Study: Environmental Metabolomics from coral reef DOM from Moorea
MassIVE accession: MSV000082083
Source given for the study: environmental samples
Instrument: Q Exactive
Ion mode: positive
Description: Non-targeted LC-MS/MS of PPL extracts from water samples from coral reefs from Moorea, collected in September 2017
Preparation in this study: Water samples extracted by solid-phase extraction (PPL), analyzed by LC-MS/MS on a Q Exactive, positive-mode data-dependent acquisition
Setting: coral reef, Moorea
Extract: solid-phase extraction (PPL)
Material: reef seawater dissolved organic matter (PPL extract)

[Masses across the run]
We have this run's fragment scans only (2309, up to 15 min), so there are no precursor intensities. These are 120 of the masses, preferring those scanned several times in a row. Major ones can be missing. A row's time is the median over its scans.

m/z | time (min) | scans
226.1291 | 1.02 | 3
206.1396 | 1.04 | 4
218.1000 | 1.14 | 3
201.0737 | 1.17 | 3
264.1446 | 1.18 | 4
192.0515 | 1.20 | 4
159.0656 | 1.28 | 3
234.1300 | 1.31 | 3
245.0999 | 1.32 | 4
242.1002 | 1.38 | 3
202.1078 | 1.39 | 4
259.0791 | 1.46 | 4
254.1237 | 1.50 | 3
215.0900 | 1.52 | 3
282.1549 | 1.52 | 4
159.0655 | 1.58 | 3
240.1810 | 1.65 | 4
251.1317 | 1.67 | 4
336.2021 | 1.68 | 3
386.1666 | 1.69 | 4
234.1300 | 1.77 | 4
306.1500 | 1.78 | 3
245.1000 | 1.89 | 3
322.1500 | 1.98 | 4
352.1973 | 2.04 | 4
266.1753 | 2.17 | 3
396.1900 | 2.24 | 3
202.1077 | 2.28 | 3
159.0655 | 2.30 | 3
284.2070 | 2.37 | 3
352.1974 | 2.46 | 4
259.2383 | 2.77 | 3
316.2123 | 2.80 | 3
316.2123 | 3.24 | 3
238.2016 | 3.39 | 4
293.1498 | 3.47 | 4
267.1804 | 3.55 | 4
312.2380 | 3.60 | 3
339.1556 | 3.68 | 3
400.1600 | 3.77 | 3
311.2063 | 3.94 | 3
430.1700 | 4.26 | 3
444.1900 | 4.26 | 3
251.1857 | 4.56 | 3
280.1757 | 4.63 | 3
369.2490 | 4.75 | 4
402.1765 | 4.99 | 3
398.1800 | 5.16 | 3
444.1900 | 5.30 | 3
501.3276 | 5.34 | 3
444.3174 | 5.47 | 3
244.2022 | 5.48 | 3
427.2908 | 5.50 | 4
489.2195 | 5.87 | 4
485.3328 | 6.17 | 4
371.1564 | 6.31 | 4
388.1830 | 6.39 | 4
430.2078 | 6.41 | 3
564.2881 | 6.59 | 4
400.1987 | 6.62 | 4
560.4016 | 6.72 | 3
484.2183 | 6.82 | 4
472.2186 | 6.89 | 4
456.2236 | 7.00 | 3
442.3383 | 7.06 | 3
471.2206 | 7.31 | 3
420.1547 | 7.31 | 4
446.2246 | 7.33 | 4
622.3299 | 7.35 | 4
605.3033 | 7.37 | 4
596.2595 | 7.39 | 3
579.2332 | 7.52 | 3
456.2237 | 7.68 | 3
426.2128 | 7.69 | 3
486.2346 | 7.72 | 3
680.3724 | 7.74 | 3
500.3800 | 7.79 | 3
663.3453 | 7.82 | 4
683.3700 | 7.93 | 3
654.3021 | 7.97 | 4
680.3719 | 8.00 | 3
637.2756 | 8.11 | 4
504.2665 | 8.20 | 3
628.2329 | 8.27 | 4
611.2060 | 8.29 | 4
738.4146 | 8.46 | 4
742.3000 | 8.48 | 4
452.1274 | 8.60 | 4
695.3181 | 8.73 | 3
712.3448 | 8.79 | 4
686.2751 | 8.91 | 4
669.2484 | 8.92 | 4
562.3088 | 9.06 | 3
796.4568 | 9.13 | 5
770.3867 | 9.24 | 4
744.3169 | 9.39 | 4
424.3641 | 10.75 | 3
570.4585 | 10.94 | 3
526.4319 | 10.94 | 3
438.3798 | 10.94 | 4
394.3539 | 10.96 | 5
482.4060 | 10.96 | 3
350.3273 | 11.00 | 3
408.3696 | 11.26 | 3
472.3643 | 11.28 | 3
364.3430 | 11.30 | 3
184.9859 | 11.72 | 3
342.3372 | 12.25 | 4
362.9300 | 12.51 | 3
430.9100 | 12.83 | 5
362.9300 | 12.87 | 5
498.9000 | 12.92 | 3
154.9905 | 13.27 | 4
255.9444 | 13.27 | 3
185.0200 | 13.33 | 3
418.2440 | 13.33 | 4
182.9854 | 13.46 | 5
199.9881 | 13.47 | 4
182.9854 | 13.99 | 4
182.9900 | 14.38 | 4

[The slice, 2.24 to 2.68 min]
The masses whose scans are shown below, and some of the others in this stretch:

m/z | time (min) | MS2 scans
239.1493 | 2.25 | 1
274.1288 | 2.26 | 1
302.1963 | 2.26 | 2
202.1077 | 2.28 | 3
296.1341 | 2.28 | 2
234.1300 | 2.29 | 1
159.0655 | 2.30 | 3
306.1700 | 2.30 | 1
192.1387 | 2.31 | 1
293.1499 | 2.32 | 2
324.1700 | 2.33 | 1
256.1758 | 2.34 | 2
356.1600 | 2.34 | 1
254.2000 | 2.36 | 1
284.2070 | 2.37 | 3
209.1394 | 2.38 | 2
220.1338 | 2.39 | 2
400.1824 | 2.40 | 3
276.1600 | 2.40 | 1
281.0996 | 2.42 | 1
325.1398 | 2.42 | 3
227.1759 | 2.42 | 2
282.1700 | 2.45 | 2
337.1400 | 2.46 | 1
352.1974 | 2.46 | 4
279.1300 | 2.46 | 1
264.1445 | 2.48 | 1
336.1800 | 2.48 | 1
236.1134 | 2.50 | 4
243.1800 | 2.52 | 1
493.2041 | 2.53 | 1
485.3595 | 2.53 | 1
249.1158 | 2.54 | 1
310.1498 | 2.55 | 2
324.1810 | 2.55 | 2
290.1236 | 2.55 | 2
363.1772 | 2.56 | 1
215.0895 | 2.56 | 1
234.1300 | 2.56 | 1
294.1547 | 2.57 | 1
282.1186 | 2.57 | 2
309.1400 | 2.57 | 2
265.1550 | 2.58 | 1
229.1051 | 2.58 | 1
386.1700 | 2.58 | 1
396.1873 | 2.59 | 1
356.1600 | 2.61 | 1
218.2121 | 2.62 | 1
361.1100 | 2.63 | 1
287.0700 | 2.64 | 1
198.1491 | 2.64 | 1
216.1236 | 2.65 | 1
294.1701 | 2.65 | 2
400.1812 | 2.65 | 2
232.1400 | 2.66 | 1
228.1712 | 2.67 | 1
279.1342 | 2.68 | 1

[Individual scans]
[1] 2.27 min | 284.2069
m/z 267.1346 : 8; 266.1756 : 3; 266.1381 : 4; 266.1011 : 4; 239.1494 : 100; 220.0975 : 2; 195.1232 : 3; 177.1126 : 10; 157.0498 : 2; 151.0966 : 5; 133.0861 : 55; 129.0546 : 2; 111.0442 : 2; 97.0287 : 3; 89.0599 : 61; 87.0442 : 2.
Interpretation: [M+NH4]+ of C12H26O6; best candidate, uncertain: 3,6,9,12,15-Pentaoxaheptadecan-1-ol, CCOCCOCCOCCOCCOCCO. Class: Organooxygen compounds.
Assigned peaks:
239.1494: C10H23O6+ loss of C2H7N
151.0966: C6H15O4+
133.0861: C6H13O3+
89.0599: C4H9O2+
Chance of each structure for C12H26O6 [M+NH4]+:
3,6,9,12,15-Pentaoxaheptadecan-1-ol, CCOCCOCCOCCOCCOCCO: 0.53
other: 0.47

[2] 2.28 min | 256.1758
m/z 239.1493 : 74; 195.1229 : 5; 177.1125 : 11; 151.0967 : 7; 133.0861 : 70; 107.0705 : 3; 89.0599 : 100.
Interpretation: Best structure, with high confidence: pentaethylene glycol, OCCOCCOCCOCCOCCO (C10H22O6, [M+NH4]+).
Assigned peaks:
239.1493: C10H23O6+ loss of NH3
195.1229: C8H19O5+ (piece *OCCOCCOCCOCCO)
177.1125: C8H17O4+ (piece *CCOCCOCCOCCO)
151.0967: C6H15O4+ (piece *OCCOCCOCCO)
133.0861: C6H13O3+ (piece *CCOCCOCCO)
89.0599: C4H9O2+ (piece *CCOCCO)
Chance of each structure for C10H22O6 [M+NH4]+:
pentaethylene glycol, OCCOCCOCCOCCOCCO: 0.91
other: 0.09

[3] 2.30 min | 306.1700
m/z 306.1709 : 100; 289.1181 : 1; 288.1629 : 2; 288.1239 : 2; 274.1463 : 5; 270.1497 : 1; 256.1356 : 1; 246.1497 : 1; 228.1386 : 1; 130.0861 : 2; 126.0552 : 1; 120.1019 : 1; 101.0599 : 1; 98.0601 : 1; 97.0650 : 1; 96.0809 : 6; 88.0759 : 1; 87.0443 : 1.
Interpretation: Ion C17H24NO4+, likely [M+H]+ of C17H23NO4; structure open.
Assigned peaks:
306.1709: C17H24NO4+ (precursor)
270.1497: C17H20NO2+ loss of 2 H2O
246.1497: C15H20NO2+ loss of C2H4O2
228.1386: C15H18NO+ loss of C2H6O3
130.0861: C6H12NO2+
126.0552: C6H8NO2+
120.1019: C5H14NO2+
101.0599: C5H9O2+
98.0601: C5H8NO+
97.0650: C6H9O+
96.0809: C6H10N+
88.0759: C4H10NO+
87.0443: C4H7O2+
Chance of each structure for C17H23NO4 [M+H]+:
COC1CC=C2CCN3CCCC4(O)COC(=O)C=C4C23C1: 0.18
other: 0.82

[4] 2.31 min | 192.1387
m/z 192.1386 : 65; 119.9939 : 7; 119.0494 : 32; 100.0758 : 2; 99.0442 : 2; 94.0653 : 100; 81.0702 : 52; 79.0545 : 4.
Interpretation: The ion is C12H18NO+.
Assigned peaks:
192.1386: C12H18NO+ (precursor)
119.0494: C8H7O+ loss of C4H11N
94.0653: C6H8N+ loss of C6H10O
81.0702: C6H9+

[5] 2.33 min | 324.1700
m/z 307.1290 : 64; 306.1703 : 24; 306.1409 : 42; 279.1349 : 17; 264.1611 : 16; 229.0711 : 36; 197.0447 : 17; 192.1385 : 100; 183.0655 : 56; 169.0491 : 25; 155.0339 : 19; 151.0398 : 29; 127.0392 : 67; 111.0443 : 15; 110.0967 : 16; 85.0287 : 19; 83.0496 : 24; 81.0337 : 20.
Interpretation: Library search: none. Formula: undetermined. Small ions: 111.0443 C6H7O2+, 110.0967 C7H12N+, 85.0287 C4H5O2+, 83.0496 C5H7O+, 81.0337 C5H5O+.

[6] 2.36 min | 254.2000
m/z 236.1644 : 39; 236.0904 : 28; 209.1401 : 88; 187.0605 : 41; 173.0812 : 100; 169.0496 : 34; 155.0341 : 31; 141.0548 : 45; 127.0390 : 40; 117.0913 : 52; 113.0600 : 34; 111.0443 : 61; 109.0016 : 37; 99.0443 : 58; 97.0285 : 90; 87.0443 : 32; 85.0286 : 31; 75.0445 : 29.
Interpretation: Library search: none. Formula: undetermined.

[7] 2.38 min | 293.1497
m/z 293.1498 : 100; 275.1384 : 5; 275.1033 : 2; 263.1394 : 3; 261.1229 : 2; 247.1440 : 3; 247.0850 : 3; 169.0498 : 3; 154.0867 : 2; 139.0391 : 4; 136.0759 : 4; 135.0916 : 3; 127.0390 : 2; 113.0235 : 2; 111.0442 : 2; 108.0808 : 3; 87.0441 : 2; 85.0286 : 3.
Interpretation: The ion is C15H21N2O4+.
Assigned peaks:
293.1498: C15H21N2O4+ (precursor)
275.1384: C15H19N2O3+ loss of H2O
263.1394: C14H19N2O3+ loss of CH2O
261.1229: C14H17N2O3+ loss of CH4O
247.1440: C14H19N2O2+ loss of CH2O2
247.0850: C13H13NO4+•
169.0498: C8H9O4+
154.0867: C8H12NO2+
139.0391: C7H7O3+
136.0759: C8H10NO+
135.0916: C8H11N2+
127.0390: C6H7O3+
113.0235: C5H5O3+
111.0442: C6H7O2+
108.0808: C7H10N+
87.0441: C4H7O2+
85.0286: C4H5O2+

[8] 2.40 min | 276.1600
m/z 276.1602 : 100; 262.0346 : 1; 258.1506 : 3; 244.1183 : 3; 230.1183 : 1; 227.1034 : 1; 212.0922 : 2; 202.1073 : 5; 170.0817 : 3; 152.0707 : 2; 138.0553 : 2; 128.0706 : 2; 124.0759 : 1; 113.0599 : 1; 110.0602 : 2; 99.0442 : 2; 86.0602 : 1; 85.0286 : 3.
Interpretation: Ion formula probably C16H22NO3+.
Assigned peaks:
276.1602: C16H22NO3+ (precursor)
230.1183: C14H16NO2+ loss of C2H6O
170.0817: C8H12NO3+
152.0707: C8H10NO2+
138.0553: C7H8NO2+
128.0706: C6H10NO2+
124.0759: C7H10NO+
113.0599: C6H9O2+
110.0602: C6H8NO+
99.0442: C5H7O2+
86.0602: C4H8NO+
85.0286: C4H5O2+

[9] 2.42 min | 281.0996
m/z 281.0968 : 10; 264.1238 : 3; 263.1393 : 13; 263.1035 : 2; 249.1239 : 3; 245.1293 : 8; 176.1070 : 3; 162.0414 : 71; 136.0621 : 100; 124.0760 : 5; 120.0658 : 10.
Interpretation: [M+H]+ of C10H12N6O4; best candidate, uncertain: 3-hydroxy-2-(7H-purin-6-ylcarbamoylamino)butanoic acid, CC(O)C(NC(=O)Nc1ncnc2nc[nH]c12)C(=O)O.
Assigned peaks:
281.0968: C10H13N6O4+ (precursor)
162.0414: C6H4N5O+
136.0621: C5H6N5+
124.0760: C7H10NO+
120.0658: C4H10NO3+
Chance of each structure for C10H12N6O4 [M+H]+:
3-hydroxy-2-(7H-purin-6-ylcarbamoylamino)butanoic acid, CC(O)C(NC(=O)Nc1ncnc2nc[nH]c12)C(=O)O: 0.64
other: 0.36

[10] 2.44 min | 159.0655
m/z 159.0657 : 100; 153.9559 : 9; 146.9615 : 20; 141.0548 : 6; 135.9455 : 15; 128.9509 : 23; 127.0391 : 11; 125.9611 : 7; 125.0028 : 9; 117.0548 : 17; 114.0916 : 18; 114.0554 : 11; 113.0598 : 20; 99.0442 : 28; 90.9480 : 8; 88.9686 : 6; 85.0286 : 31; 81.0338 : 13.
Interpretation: The ion is C7H11O4+. May be an in-source fragment.

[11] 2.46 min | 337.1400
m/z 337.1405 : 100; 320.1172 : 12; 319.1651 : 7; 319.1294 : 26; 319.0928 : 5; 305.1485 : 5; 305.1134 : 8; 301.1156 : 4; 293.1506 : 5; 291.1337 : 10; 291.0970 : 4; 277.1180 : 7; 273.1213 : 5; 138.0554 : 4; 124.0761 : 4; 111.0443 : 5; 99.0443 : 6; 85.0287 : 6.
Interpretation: The ion is C16H21N2O6+.
Assigned peaks:
337.1405: C16H21N2O6+ (precursor)
319.1294: C16H19N2O5+ loss of H2O
305.1134: C15H17N2O5+ loss of CH4O
293.1506: C15H21N2O4+ loss of CO2
291.1337: C15H19N2O4+ loss of CH2O2
291.0970: C14H15N2O5+ loss of C2H6O
277.1180: C14H17N2O4+ loss of C2H4O2
273.1213: C12H19NO6+•
138.0554: C7H8NO2+
124.0761: C7H10NO+
111.0443: C6H7O2+
99.0443: C5H7O2+
85.0287: C4H5O2+

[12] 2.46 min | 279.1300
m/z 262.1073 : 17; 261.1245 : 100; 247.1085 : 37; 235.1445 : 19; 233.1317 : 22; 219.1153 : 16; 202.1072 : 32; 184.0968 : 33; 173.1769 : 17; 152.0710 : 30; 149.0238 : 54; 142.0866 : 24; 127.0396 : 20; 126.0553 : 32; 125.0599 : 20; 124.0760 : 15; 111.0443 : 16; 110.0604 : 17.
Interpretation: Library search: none. Formula: undetermined. Small ions: 152.0710 C8H10NO2+, 142.0866 C7H12NO2+, 126.0553 C6H8NO2+, 125.0599 C7H9O2+, 124.0760 C7H10NO+, 111.0443 C6H7O2+, 110.0604 C6H8NO+.

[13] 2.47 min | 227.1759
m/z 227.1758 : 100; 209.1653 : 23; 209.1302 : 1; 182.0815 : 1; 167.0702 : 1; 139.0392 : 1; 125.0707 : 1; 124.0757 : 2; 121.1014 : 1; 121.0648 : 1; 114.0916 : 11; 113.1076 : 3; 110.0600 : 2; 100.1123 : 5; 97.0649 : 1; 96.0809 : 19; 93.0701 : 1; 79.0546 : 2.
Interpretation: The ion is C12H23N2O2+.
Assigned peaks:
227.1758: C12H23N2O2+ (precursor)
209.1653: C12H21N2O+ loss of H2O
125.0707: C6H9N2O+
124.0757: C7H10NO+
121.1014: C9H13+
121.0648: C8H9O+
114.0916: C6H12NO+
113.1076: C6H13N2+
110.0600: C6H8NO+
100.1123: C6H14N+
97.0649: C6H9O+
96.0809: C6H10N+
93.0701: C7H9+
79.0546: C6H7+

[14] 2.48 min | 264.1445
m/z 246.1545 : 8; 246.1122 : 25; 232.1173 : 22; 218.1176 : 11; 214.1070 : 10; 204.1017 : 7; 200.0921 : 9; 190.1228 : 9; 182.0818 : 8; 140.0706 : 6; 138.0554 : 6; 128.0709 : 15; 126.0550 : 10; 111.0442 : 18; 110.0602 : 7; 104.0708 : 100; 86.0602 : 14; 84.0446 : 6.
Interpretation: Ion formula probably C11H22NO6+.
Assigned peaks:
232.1173: C10H18NO5+ loss of CH4O
214.1070: C10H16NO4+
200.0921: C9H14NO4+
182.0818: C9H12NO3+
140.0706: C7H10NO2+
138.0554: C7H8NO2+
128.0709: C6H10NO2+
126.0550: C6H8NO2+
111.0442: C6H7O2+
110.0602: C6H8NO+
104.0708: C4H10NO2+
86.0602: C4H8NO+
84.0446: C4H6NO+

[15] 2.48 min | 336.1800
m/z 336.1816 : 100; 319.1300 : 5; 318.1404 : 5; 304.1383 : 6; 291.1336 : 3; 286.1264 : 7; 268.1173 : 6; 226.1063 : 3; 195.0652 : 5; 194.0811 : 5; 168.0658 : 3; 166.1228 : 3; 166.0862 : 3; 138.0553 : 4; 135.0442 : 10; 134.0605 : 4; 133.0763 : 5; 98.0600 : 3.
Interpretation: Ion C18H26NO5+, likely [M+H]+ of C18H25NO5; structure open. This scan alone may not settle the call.
Assigned peaks:
336.1816: C18H26NO5+ (precursor)
268.1173: C13H18NO5+ loss of C5H8
195.0652: C10H11O4+
194.0811: C10H12NO3+
168.0658: C8H10NO3+
166.1228: C10H16NO+
166.0862: C9H12NO2+
138.0553: C7H8NO2+
135.0442: C8H7O2+
134.0605: C8H8NO+
98.0600: C5H8NO+

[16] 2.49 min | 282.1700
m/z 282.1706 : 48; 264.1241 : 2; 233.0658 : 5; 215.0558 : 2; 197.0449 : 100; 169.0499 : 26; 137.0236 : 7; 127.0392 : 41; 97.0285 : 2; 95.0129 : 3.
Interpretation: The ion is C15H24NO4+.

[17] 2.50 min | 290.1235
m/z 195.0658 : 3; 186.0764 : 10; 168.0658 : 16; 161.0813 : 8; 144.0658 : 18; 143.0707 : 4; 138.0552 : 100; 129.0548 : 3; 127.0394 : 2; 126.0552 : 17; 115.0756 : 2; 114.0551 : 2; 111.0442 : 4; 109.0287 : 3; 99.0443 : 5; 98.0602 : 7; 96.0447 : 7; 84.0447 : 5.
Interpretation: The ion is C12H20NO7+. Class: Organooxygen compounds.
Assigned peaks:
186.0764: C8H12NO4+
168.0658: C8H10NO3+
161.0813: C7H13O4+
144.0658: C6H10NO3+
143.0707: C7H11O3+
138.0552: C7H8NO2+
126.0552: C6H8NO2+
99.0443: C5H7O2+
98.0602: C5H8NO+
96.0447: C5H6NO+
84.0447: C4H6NO+

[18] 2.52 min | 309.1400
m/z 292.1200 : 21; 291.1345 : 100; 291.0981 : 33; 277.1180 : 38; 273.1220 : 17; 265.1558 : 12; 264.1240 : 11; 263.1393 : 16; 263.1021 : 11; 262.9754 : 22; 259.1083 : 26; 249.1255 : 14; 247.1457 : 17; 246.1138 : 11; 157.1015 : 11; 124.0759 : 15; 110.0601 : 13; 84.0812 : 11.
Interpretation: Likely metal adduct ion.

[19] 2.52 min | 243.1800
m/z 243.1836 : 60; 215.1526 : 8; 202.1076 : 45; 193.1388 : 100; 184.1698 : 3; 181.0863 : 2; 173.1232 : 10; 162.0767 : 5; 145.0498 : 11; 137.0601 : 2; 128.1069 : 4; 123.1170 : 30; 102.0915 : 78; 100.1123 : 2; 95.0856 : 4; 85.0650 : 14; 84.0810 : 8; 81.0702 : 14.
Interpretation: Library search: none. Formula: undetermined. Small ions: 102.0915 C5H12NO+, 84.0810 C5H10N+, 81.0702 C6H9+.

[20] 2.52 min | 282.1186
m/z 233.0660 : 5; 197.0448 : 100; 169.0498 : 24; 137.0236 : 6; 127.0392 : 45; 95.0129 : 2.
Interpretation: Ion C10H20NO8+, likely [M+NH4]+ of C10H16O8; structure open.
Assigned peaks:
233.0660: C9H13O7+
197.0448: C9H9O5+
169.0498: C8H9O4+
137.0236: C7H5O3+
127.0392: C6H7O3+

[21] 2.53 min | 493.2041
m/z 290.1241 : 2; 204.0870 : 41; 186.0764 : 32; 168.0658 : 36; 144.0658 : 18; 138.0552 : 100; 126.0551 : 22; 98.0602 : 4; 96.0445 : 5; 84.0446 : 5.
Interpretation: The ion is C20H33N2O12+. Class: Organooxygen compounds.
Assigned peaks:
204.0870: C8H14NO5+
186.0764: C8H12NO4+
168.0658: C8H10NO3+
144.0658: C6H10NO3+
138.0552: C7H8NO2+
126.0551: C6H8NO2+
96.0445: C5H6NO+
84.0446: C4H6NO+

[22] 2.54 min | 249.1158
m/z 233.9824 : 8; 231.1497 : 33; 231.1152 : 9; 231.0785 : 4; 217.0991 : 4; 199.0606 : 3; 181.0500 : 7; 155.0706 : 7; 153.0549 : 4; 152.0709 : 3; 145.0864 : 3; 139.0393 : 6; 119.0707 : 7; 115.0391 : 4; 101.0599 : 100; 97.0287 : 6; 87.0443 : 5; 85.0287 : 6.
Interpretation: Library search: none. Formula: undetermined. Small ions: 119.0707 C5H11O3+, 101.0599 C5H9O2+, 87.0443 C4H7O2+, 85.0287 C4H5O2+.

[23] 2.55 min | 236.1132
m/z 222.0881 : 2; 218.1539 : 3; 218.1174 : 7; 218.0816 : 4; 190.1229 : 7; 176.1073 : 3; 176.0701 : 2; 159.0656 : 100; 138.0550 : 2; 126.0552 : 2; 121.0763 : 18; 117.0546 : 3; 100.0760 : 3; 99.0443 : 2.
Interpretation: Likely triacetin, CC(=O)OCC(COC(C)=O)OC(C)=O (C9H14O6, [M+NH4]+).
Assigned peaks:
159.0656: C7H11O4+ loss of C2H7NO2
Chance of each structure for C9H14O6 [M+NH4]+:
triacetin, CC(=O)OCC(COC(C)=O)OC(C)=O: 0.79
1,1-diacetyloxypropan-2-yl acetate, CC(=O)OC(C)C(OC(C)=O)OC(C)=O: 0.04
other: 0.17

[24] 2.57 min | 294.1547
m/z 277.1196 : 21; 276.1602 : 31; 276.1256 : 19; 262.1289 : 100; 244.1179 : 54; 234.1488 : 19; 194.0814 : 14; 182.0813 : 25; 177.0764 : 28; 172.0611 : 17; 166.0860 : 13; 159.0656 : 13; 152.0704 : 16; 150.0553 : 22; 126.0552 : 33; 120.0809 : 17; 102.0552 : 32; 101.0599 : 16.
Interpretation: Ion C12H24NO7+, likely [M+H]+ of C12H23NO7; structure open. Class: Organooxygen compounds.
Assigned peaks:
262.1289: C11H20NO6+ loss of CH4O
244.1179: C11H18NO5+
194.0814: C10H12NO3+
182.0813: C9H12NO3+
177.0764: C7H13O5+
166.0860: C9H12NO2+
159.0656: C7H11O4+
152.0704: C8H10NO2+
150.0553: C8H8NO2+
126.0552: C6H8NO2+
120.0809: C8H10N+
102.0552: C4H8NO2+
101.0599: C5H9O2+

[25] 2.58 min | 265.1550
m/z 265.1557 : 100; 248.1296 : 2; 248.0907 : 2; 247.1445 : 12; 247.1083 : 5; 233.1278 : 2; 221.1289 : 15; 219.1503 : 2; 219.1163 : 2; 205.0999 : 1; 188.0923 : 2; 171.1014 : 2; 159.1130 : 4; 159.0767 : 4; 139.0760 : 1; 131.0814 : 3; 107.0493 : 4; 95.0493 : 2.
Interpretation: The ion is C14H21N2O3+.
Assigned peaks:
265.1557: C14H21N2O3+ (precursor)
248.1296: C14H18NO3+ loss of NH3
247.1445: C14H19N2O2+ loss of H2O
233.1278: C13H17N2O2+ loss of CH4O
221.1289: C12H17N2O2+ loss of C2H4O
219.1503: C13H19N2O+ loss of CH2O2
171.1014: C9H15O3+ loss of C5H6N2
159.1130: C7H15N2O2+
159.0767: C6H11N2O3+
139.0760: C8H11O2+
131.0814: C5H11N2O2+
107.0493: C7H7O+
95.0493: C6H7O+

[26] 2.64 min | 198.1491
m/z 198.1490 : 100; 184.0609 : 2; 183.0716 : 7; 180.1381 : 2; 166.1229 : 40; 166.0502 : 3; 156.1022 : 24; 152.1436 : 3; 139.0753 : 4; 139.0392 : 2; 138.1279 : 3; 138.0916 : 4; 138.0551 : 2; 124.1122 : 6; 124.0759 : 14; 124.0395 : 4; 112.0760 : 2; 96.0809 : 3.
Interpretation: The ion is C11H20NO2+.
Assigned peaks:
198.1490: C11H20NO2+ (precursor)
180.1381: C11H18NO+ loss of H2O
166.1229: C10H16NO+ loss of CH4O
156.1022: C8H14NO2+ loss of C3H6
152.1436: C10H18N+ loss of CH2O2
139.0753: C8H11O2+ loss of C3H9N
138.1279: C9H16N+ loss of C2H4O2
138.0916: C8H12NO+ loss of C3H8O
124.1122: C8H14N+ loss of C3H6O2
124.0759: C7H10NO+ loss of C4H10O
112.0760: C6H10NO+ loss of C5H10O
96.0809: C6H10N+

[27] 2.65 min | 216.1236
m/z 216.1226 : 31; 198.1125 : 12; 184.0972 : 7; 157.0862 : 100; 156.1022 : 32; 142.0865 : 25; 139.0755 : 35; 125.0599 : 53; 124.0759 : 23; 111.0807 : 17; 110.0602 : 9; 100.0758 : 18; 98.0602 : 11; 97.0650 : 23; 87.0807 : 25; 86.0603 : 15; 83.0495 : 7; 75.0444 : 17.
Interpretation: The ion is C10H18NO4+.
Assigned peaks:
216.1226: C10H18NO4+ (precursor)
198.1125: C10H16NO3+ loss of H2O
184.0972: C9H14NO3+ loss of CH4O
157.0862: C8H13O3+ loss of C2H5NO
156.1022: C8H14NO2+ loss of C2H4O2
142.0865: C7H12NO2+ loss of C3H6O2
139.0755: C8H11O2+ loss of C2H7NO2
125.0599: C7H9O2+ loss of C3H9NO2
124.0759: C7H10NO+ loss of C3H8O3
111.0807: C7H11O+
110.0602: C6H8NO+
100.0758: C5H10NO+
98.0602: C5H8NO+
97.0650: C6H9O+
87.0807: C5H11O+
86.0603: C4H8NO+
83.0495: C5H7O+
75.0444: C3H7O2+

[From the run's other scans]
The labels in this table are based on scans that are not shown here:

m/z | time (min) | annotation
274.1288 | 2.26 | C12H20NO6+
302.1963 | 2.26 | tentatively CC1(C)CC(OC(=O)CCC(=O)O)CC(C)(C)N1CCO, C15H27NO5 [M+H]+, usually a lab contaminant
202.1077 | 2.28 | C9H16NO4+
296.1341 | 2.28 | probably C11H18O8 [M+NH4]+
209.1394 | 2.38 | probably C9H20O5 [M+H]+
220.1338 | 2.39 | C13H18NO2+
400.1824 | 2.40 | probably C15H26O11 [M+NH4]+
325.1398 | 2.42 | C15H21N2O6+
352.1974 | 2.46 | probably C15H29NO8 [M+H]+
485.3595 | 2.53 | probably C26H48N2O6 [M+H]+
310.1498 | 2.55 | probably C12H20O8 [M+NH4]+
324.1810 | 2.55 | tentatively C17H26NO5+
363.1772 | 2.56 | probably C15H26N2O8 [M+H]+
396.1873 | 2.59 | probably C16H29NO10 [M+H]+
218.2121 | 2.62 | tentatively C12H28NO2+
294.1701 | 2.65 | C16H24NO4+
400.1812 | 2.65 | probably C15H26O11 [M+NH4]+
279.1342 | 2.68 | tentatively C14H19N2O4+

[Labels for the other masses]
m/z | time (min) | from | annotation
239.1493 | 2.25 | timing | probably [M+H]+ of the molecule that gives 256.1758 (pentaethylene glycol), usually a lab contaminant
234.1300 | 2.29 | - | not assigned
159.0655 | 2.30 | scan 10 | probably C7H11O4+
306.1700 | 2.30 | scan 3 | probably C17H23NO4 [M+H]+
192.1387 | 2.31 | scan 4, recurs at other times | C12H18NO+ (perhaps background, or a peak's tail)
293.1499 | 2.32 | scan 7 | C15H21N2O4+
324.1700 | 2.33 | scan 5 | not assigned
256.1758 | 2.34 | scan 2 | pentaethylene glycol, C10H22O6 [M+NH4]+, usually a lab contaminant
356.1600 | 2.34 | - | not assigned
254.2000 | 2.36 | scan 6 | not assigned
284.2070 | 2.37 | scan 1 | tentatively 3,6,9,12,15-Pentaoxaheptadecan-1-ol, C12H26O6 [M+NH4]+, usually a lab contaminant
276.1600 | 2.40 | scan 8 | tentatively C16H22NO3+
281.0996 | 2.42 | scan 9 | tentatively 3-hydroxy-2-(7H-purin-6-ylcarbamoylamino)butanoic acid, C10H12N6O4 [M+H]+
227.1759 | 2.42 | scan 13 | C12H23N2O2+
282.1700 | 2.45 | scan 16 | probably C15H24NO4+
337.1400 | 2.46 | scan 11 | C16H21N2O6+
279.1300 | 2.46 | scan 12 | not assigned
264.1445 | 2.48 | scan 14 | tentatively C11H22NO6+
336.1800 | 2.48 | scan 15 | probably C18H25NO5 [M+H]+
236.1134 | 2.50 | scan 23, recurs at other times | likely triacetin, C9H14O6 [M+NH4]+ (perhaps background, or a peak's tail)
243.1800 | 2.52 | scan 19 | not assigned
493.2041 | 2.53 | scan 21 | C20H33N2O12+
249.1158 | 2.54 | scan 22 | not assigned
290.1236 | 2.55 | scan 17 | C12H20NO7+
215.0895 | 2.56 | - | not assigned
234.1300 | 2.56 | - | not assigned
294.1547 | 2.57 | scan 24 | probably C12H23NO7 [M+H]+
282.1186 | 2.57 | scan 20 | probably C10H16O8 [M+NH4]+
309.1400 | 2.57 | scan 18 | probably a metal adduct ion
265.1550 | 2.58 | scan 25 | C14H21N2O3+
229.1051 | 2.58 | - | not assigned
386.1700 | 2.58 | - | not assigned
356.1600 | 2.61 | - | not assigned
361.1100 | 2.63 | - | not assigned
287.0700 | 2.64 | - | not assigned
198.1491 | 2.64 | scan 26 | C11H20NO2+
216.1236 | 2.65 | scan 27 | C10H18NO4+
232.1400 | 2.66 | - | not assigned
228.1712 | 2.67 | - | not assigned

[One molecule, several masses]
- At 2.34 min, 2 masses probably come from one molecule, pentaethylene glycol (C10H22O6), usually a lab contaminant: 256.1758 [M+NH4]+ and 239.1493 [M+H]+.